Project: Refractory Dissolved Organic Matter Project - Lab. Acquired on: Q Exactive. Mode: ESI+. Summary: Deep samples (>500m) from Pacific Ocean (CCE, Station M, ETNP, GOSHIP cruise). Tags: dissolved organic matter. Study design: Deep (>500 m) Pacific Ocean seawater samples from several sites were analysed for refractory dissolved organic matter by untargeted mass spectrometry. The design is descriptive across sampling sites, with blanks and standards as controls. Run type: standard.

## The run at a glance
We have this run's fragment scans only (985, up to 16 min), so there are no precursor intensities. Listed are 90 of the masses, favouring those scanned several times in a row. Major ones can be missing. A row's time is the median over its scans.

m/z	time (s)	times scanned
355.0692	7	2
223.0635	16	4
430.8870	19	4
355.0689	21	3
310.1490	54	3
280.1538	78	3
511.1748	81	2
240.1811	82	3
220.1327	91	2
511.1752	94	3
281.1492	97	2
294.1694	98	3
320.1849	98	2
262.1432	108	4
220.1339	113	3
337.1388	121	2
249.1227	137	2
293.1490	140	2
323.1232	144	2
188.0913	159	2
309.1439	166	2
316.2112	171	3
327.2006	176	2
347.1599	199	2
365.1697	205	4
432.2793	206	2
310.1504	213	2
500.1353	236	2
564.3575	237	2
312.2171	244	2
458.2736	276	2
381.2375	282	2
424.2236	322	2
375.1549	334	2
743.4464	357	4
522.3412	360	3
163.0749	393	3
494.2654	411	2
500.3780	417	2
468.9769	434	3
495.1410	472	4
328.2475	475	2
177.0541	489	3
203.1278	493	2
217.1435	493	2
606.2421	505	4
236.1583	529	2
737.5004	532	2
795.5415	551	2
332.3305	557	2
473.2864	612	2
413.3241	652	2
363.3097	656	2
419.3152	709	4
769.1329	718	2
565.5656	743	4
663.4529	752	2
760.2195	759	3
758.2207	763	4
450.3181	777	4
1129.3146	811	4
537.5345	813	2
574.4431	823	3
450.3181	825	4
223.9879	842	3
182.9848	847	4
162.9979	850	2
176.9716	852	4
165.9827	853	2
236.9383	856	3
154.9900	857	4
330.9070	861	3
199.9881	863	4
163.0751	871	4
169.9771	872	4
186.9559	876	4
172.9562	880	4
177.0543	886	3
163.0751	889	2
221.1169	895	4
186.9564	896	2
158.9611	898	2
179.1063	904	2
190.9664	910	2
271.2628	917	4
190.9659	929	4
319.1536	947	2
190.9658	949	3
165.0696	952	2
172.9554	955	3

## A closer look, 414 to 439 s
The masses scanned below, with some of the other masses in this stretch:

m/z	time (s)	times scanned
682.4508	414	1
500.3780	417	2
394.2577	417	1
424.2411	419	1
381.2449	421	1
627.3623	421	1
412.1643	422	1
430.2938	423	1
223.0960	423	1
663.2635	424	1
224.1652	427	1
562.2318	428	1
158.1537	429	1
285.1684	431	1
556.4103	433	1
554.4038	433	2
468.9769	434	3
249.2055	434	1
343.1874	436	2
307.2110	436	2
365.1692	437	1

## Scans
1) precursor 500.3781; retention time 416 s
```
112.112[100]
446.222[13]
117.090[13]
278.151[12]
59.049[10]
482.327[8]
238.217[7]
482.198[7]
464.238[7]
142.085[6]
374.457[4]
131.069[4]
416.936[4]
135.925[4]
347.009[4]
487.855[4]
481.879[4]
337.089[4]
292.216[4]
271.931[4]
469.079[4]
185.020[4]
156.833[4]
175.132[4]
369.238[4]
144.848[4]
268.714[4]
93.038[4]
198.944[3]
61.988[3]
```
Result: Tentative composition C24H54NO9+. Confidence 0.77. Class: Organooxygen compounds. A better scan would help confirm this.
Annotated peaks:
  59.049: C3H7O+
  117.090: C6H13O2+
  131.069: C6H11O3+

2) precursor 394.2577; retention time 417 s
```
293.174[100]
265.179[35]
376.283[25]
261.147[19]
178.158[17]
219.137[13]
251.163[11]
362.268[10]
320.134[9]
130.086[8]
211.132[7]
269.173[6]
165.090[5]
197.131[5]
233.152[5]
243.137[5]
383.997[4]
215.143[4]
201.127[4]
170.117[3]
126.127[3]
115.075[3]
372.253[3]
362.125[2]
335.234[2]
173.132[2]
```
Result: Ion formula C22H36NO5+; adduct and structure open. Confidence 0.95.
Annotated peaks:
  130.086: C6H12NO2+
  165.090: C10H13O2+
  178.158: C12H20N+
  211.132: C12H19O3+ (loss of C10H17NO2)
  215.143: C15H19O+ (loss of C7H17NO4)
  219.137: C14H19O2+ (loss of C8H17NO3)
  233.152: C15H21O2+ (loss of C7H15NO3)
  251.163: C15H23O3+ (loss of C7H13NO2)
  261.147: C16H21O3+ (loss of C6H15NO2)
  265.179: C16H25O3+ (loss of C6H11NO2)
  269.173: C15H25O4+ (loss of C7H11NO)
  293.174: C17H25O4+ (loss of C5H11NO)

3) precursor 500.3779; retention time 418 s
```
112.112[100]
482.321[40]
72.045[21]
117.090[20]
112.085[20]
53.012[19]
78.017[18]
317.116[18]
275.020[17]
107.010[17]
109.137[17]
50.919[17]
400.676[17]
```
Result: Tentative composition C24H54NO9+. A better scan would help confirm this.

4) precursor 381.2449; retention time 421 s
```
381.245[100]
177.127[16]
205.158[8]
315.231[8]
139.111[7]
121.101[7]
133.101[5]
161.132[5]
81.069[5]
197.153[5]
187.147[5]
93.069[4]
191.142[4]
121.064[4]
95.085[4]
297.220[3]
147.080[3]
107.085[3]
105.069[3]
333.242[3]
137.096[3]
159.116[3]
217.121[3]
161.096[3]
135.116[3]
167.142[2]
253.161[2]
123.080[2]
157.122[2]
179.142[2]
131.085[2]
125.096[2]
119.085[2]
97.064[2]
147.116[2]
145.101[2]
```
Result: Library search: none. Tentative formulas, best first: C22H37O3S+, score 0.75. If C22H37O3S+: fragment formulas: 333.242 C21H33O3+, 315.231 C21H31O2+, 297.220 C21H29O+, 253.161 C15H25OS+, 217.121 C14H17O2+, 205.158 C14H21O+, 197.153 C12H21O2+, 191.142 C13H19O+, 187.147 C14H19+, 179.142 C12H19O+, 177.127 C12H17O+, 167.142 C11H19O+, 161.132 C12H17+, 161.096 C11H13O+, 159.116 C12H15+, 157.122 C9H17O2+, 147.116 C11H15+, 147.080 C10H11O+, 145.101 C11H13+, 139.111 C9H15O+, 137.096 C9H13O+, 135.116 C10H15+, 133.101 C10H13+, 131.085 C10H11+, 125.096 C8H13O+, 123.080 C8H11O+, 121.101 C9H13+, 121.064 C8H9O+, 119.085 C9H11+, 107.085 C8H11+, 105.069 C8H9+, 97.064 C6H9O+, 95.085 C7H11+, 93.069 C7H9+, 81.069 C6H9+. Mass differences fit CH4S to 333.242.

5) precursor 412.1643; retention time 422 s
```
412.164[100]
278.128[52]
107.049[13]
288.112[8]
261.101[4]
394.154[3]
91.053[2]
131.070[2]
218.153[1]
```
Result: Coelenteramide, C25H21N3O3, [M+H]+, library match (level 2). SMILES OC(Cc1ccc(O)cc1)=Nc1ncc(-c2ccc(O)cc2)nc1Cc1ccccc1. (Benzene and substituted derivatives).
Annotated peaks:
  91.053: C7H7+ benzyl/tropylium
  107.049: C7H7O+ hydroxybenzyl
  261.101: C17H13N2O+ from *c1ncc(-c2ccc(O)cc2)nc1Cc1ccccc1
  278.128: C17H16N3O+ (loss of C8H6O2)
  288.112: C18H14N3O+ (loss of C7H8O2)
  394.154: C25H20N3O2+ (loss of H2O)
  412.164: C25H22N3O3+ (precursor)

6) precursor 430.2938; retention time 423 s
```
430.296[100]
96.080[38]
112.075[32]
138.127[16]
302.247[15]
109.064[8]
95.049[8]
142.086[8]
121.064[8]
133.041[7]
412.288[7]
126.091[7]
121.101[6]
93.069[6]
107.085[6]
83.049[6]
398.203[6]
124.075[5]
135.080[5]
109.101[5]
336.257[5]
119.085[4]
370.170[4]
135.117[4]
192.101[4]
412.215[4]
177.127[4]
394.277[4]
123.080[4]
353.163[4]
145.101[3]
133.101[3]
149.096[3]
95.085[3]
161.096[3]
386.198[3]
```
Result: Tentative composition C26H40NO4+. Confidence 0.82.
Annotated peaks:
  83.049: C5H7O+
  93.069: C7H9+
  95.049: C6H7O+
  95.085: C7H11+
  96.080: C6H10N+
  107.085: C8H11+
  109.064: C7H9O+
  109.101: C8H13+
  112.075: C6H10NO+
  119.085: C9H11+
  121.064: C8H9O+
  121.101: C9H13+
  123.080: C8H11O+
  124.075: C7H10NO+
  126.091: C7H12NO+
  133.101: C10H13+
  135.080: C9H11O+
  135.117: C10H15+
  138.127: C9H16N+
  142.086: C7H12NO2+
  145.101: C11H13+
  149.096: C10H13O+
  161.096: C11H13O+
  177.127: C12H17O+
  192.101: C11H14NO2+
  302.247: C20H32NO+ (loss of C6H8O3)
  430.296: C26H40NO4+ (precursor)

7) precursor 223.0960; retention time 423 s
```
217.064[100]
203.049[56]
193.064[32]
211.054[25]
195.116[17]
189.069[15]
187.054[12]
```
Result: Tentative composition C12H15O4+. A better scan would help confirm this.

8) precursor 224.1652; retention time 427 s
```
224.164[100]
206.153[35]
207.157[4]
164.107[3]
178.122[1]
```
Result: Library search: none. No confident formula. Mass differences fit H2O to 206.153. Low-mass fragments fit 164.107 C10H14NO+.

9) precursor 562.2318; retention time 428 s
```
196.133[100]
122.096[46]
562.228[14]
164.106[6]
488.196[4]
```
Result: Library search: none. Tentative formulas, best first: C21H40NO16+, score 0.38. Low-mass fragments fit 164.106 C10H14NO+, 122.096 C8H12N+.

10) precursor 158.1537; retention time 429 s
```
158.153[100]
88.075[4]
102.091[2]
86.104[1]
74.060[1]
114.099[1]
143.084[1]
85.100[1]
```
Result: C9H20NO+; most likely C9H19NO as [M+H]+. No structure assigned. Confidence 0.97.
Annotated peaks:
  74.060: C3H8NO+ (loss of C6H12)
  85.100: C6H13+ (loss of C3H7NO)
  88.075: C4H10NO+ (loss of C5H10)
  102.091: C5H12NO+ (loss of C4H8)
  158.153: C9H20NO+ (precursor)
Candidates for C9H19NO [M+H]+, with the chance of each:
  Nonanamide, CCCCCCCCC(N)=O 0.34
  N-heptylacetamide, CCCCCCCNC(C)=O 0.04
  none of these 0.62

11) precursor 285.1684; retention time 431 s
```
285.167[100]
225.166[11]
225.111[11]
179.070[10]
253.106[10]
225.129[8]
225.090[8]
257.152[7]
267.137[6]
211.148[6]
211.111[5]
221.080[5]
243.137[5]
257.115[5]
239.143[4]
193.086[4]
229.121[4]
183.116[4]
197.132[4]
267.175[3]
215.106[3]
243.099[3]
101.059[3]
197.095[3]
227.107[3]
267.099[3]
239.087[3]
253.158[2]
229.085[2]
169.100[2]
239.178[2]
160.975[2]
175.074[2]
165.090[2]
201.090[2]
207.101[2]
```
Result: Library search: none. No confident formula. Low-mass fragments fit 101.059 C5H9O2+.

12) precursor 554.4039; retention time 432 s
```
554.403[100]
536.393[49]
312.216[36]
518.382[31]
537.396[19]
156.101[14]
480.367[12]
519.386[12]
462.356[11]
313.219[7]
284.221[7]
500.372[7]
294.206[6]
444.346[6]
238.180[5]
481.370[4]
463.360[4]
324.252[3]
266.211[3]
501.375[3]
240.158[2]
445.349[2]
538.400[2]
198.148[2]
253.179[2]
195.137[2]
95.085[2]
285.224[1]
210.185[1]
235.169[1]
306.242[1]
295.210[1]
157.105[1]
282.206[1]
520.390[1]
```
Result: C31H56NO7+; most likely C31H55NO7 as [M+H]+. No structure assigned. Confidence 0.75.
Annotated peaks:
  156.101: C8H14NO2+
  238.180: C14H24NO2+
  240.158: C13H22NO3+
  266.211: C16H28NO2+
  284.221: C16H30NO3+
  294.206: C17H28NO3+
  312.216: C17H30NO4+
  324.252: C19H34NO3+
  444.346: C28H46NO3+
  462.356: C28H48NO4+ (loss of C3H8O3)
  480.367: C28H50NO5+ (loss of C3H6O2)
  500.372: C31H50NO4+ (loss of 3 H2O)
  518.382: C31H52NO5+ (loss of 2 H2O)
  536.393: C31H54NO6+ (loss of H2O)
  554.403: C31H56NO7+ (precursor)

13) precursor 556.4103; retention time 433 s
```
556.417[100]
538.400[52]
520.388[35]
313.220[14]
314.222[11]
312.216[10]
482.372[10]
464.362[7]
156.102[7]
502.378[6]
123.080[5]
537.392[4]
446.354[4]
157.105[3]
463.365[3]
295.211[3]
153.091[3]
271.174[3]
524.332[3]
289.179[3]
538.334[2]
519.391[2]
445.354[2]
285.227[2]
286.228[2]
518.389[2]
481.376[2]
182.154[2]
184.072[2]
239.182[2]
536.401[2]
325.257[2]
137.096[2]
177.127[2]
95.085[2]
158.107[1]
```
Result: Tentative composition C31H56NO7+. What was isolated is the M+2 isotope of that ion.

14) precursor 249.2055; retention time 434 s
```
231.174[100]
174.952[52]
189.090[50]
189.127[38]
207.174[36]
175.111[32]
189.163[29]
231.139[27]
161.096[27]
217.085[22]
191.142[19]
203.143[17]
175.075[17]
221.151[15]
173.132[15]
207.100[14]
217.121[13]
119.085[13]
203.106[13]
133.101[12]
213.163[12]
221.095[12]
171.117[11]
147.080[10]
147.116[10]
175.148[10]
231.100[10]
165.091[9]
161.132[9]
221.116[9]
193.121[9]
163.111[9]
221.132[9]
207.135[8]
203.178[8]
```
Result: Tentative composition C13H29O4+. The call may need more than this one scan.

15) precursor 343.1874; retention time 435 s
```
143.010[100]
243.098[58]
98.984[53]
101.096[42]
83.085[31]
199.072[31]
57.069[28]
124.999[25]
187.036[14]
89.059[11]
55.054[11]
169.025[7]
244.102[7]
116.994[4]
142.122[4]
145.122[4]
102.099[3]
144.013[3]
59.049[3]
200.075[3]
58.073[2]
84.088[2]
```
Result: [M+H]+ of C14H31O7P; best candidate, uncertain: bis(2-butoxyethyl) 2-hydroxyethyl phosphate, CCCCOCCOP(=O)(OCCO)OCCOCCCC. Confidence 0.62. Class: Organic phosphoric acids and derivatives.
Annotated peaks:
  55.054: C4H7+
  57.069: C4H9+
  83.085: C6H11+
  89.059: C4H9O2+
  98.984: H4O4P+
  101.096: C6H13O+
  124.999: C2H6O4P+
  143.010: C2H8O5P+
  169.025: C4H10O5P+ (loss of C10H22O2)
  187.036: C4H12O6P+ (loss of C10H20O)
  199.072: C6H16O5P+ (loss of C8H16O2)
  243.098: C8H20O6P+ (loss of C6H12O)
Candidates for C14H31O7P [M+H]+, with the chance of each:
  bis(2-butoxyethyl) 2-hydroxyethyl phosphate, CCCCOCCOP(=O)(OCCO)OCCOCCCC 0.62
  CCCCOCCOCCOP(=O)(O)OCCOCCCC (in silico) 0.05
  none of these 0.33

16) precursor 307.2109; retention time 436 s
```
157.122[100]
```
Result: C15H31O6+; most likely C15H30O6 as [M+H]+. No structure assigned. Confidence 0.99.
Annotated peaks:
  157.122: C9H17O2+ (loss of C6H14O4)
Candidates for C15H30O6 [M+H]+, with the chance of each:
  2-[2-[2-(2-hydroxyethoxy)ethoxy]ethoxy]ethyl heptanoate, CCCCCCC(=O)OCCOCCOCCOCCO 0.34
  none of these 0.66

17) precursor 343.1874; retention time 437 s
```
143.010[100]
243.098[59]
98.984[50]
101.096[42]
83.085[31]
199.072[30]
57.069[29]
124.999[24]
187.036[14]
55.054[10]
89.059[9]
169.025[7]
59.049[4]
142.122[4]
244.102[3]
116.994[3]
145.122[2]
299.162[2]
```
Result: [M+H]+ of C14H31O7P; best candidate, uncertain: bis(2-butoxyethyl) 2-hydroxyethyl phosphate, CCCCOCCOP(=O)(OCCO)OCCOCCCC. Confidence 0.63. Class: Organic phosphoric acids and derivatives.
Annotated peaks:
  55.054: C4H7+
  57.069: C4H9+
  83.085: C6H11+
  89.059: C4H9O2+
  98.984: H4O4P+
  101.096: C6H13O+
  124.999: C2H6O4P+
  143.010: C2H8O5P+
  169.025: C4H10O5P+ (loss of C10H22O2)
  187.036: C4H12O6P+ (loss of C10H20O)
  199.072: C6H16O5P+ (loss of C8H16O2)
  243.098: C8H20O6P+ (loss of C6H12O)
Candidates for C14H31O7P [M+H]+, with the chance of each:
  bis(2-butoxyethyl) 2-hydroxyethyl phosphate, CCCCOCCOP(=O)(OCCO)OCCOCCCC 0.63
  CCCCOCCOCCOP(=O)(O)OCCOCCCC (in silico) 0.05
  none of these 0.32

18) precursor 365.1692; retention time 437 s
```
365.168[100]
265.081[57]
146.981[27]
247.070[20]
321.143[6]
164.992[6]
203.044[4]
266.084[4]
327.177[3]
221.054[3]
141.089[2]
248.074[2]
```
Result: Appears at about the same time as scan 15, and the two masses fit one molecule, C14H31O7P, as [M+H]+ there and [M+Na]+ here. [M+Na]+ of C14H31O7P, probably bis(2-butoxyethyl) 2-hydroxyethyl phosphate, CCCCOCCOP(=O)(OCCO)OCCOCCCC. Confidence 0.74. Class: Organic phosphoric acids and derivatives.
Annotated peaks:
  146.981: C2H5NaO4P+
  164.992: C2H7NaO5P+
  203.044: C6H13NaO4P+ (loss of C8H18O3)
  221.054: C6H15NaO5P+ (loss of C8H16O2)
  247.070: C8H17NaO5P+ (loss of C6H14O2)
  265.081: C8H19NaO6P+ (loss of C6H12O)
  321.143: C12H27NaO6P+ (loss of C2H4O)
  365.168: C14H31NaO7P+ (precursor)
Candidates for C14H31O7P [M+Na]+, with the chance of each:
  bis(2-butoxyethyl) 2-hydroxyethyl phosphate, CCCCOCCOP(=O)(OCCO)OCCOCCCC 0.74
  none of these 0.26

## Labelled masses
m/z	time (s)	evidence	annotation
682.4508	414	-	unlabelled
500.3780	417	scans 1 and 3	tentatively C24H54NO9+
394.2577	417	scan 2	C22H36NO5+
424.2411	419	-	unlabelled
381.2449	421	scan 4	unlabelled
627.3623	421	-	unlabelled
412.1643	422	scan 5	putatively Coelenteramide, C25H21N3O3 [M+H]+
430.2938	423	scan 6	tentatively C26H40NO4+
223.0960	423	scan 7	tentatively C12H15O4+
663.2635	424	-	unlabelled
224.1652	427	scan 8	unlabelled
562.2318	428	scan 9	unlabelled
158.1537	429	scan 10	probably C9H19NO [M+H]+
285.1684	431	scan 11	unlabelled
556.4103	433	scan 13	perhaps an isotope peak of C31H56NO7+
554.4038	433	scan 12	probably C31H55NO7 [M+H]+
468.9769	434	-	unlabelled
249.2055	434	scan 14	tentatively C13H29O4+
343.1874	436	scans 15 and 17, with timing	probably [M+H]+ of the molecule that gives 365.1692 (likely bis(2-butoxyethyl) 2-hydroxyethyl phosphate), usually a lab contaminant
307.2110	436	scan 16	probably C15H30O6 [M+H]+
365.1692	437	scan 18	likely bis(2-butoxyethyl) 2-hydroxyethyl phosphate, C14H31O7P [M+Na]+, usually a lab contaminant

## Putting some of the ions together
- At 437 s, 2 masses probably come from one molecule, likely bis(2-butoxyethyl) 2-hydroxyethyl phosphate (C14H31O7P), usually a lab contaminant: 365.1692 [M+Na]+ and 343.1874 [M+H]+.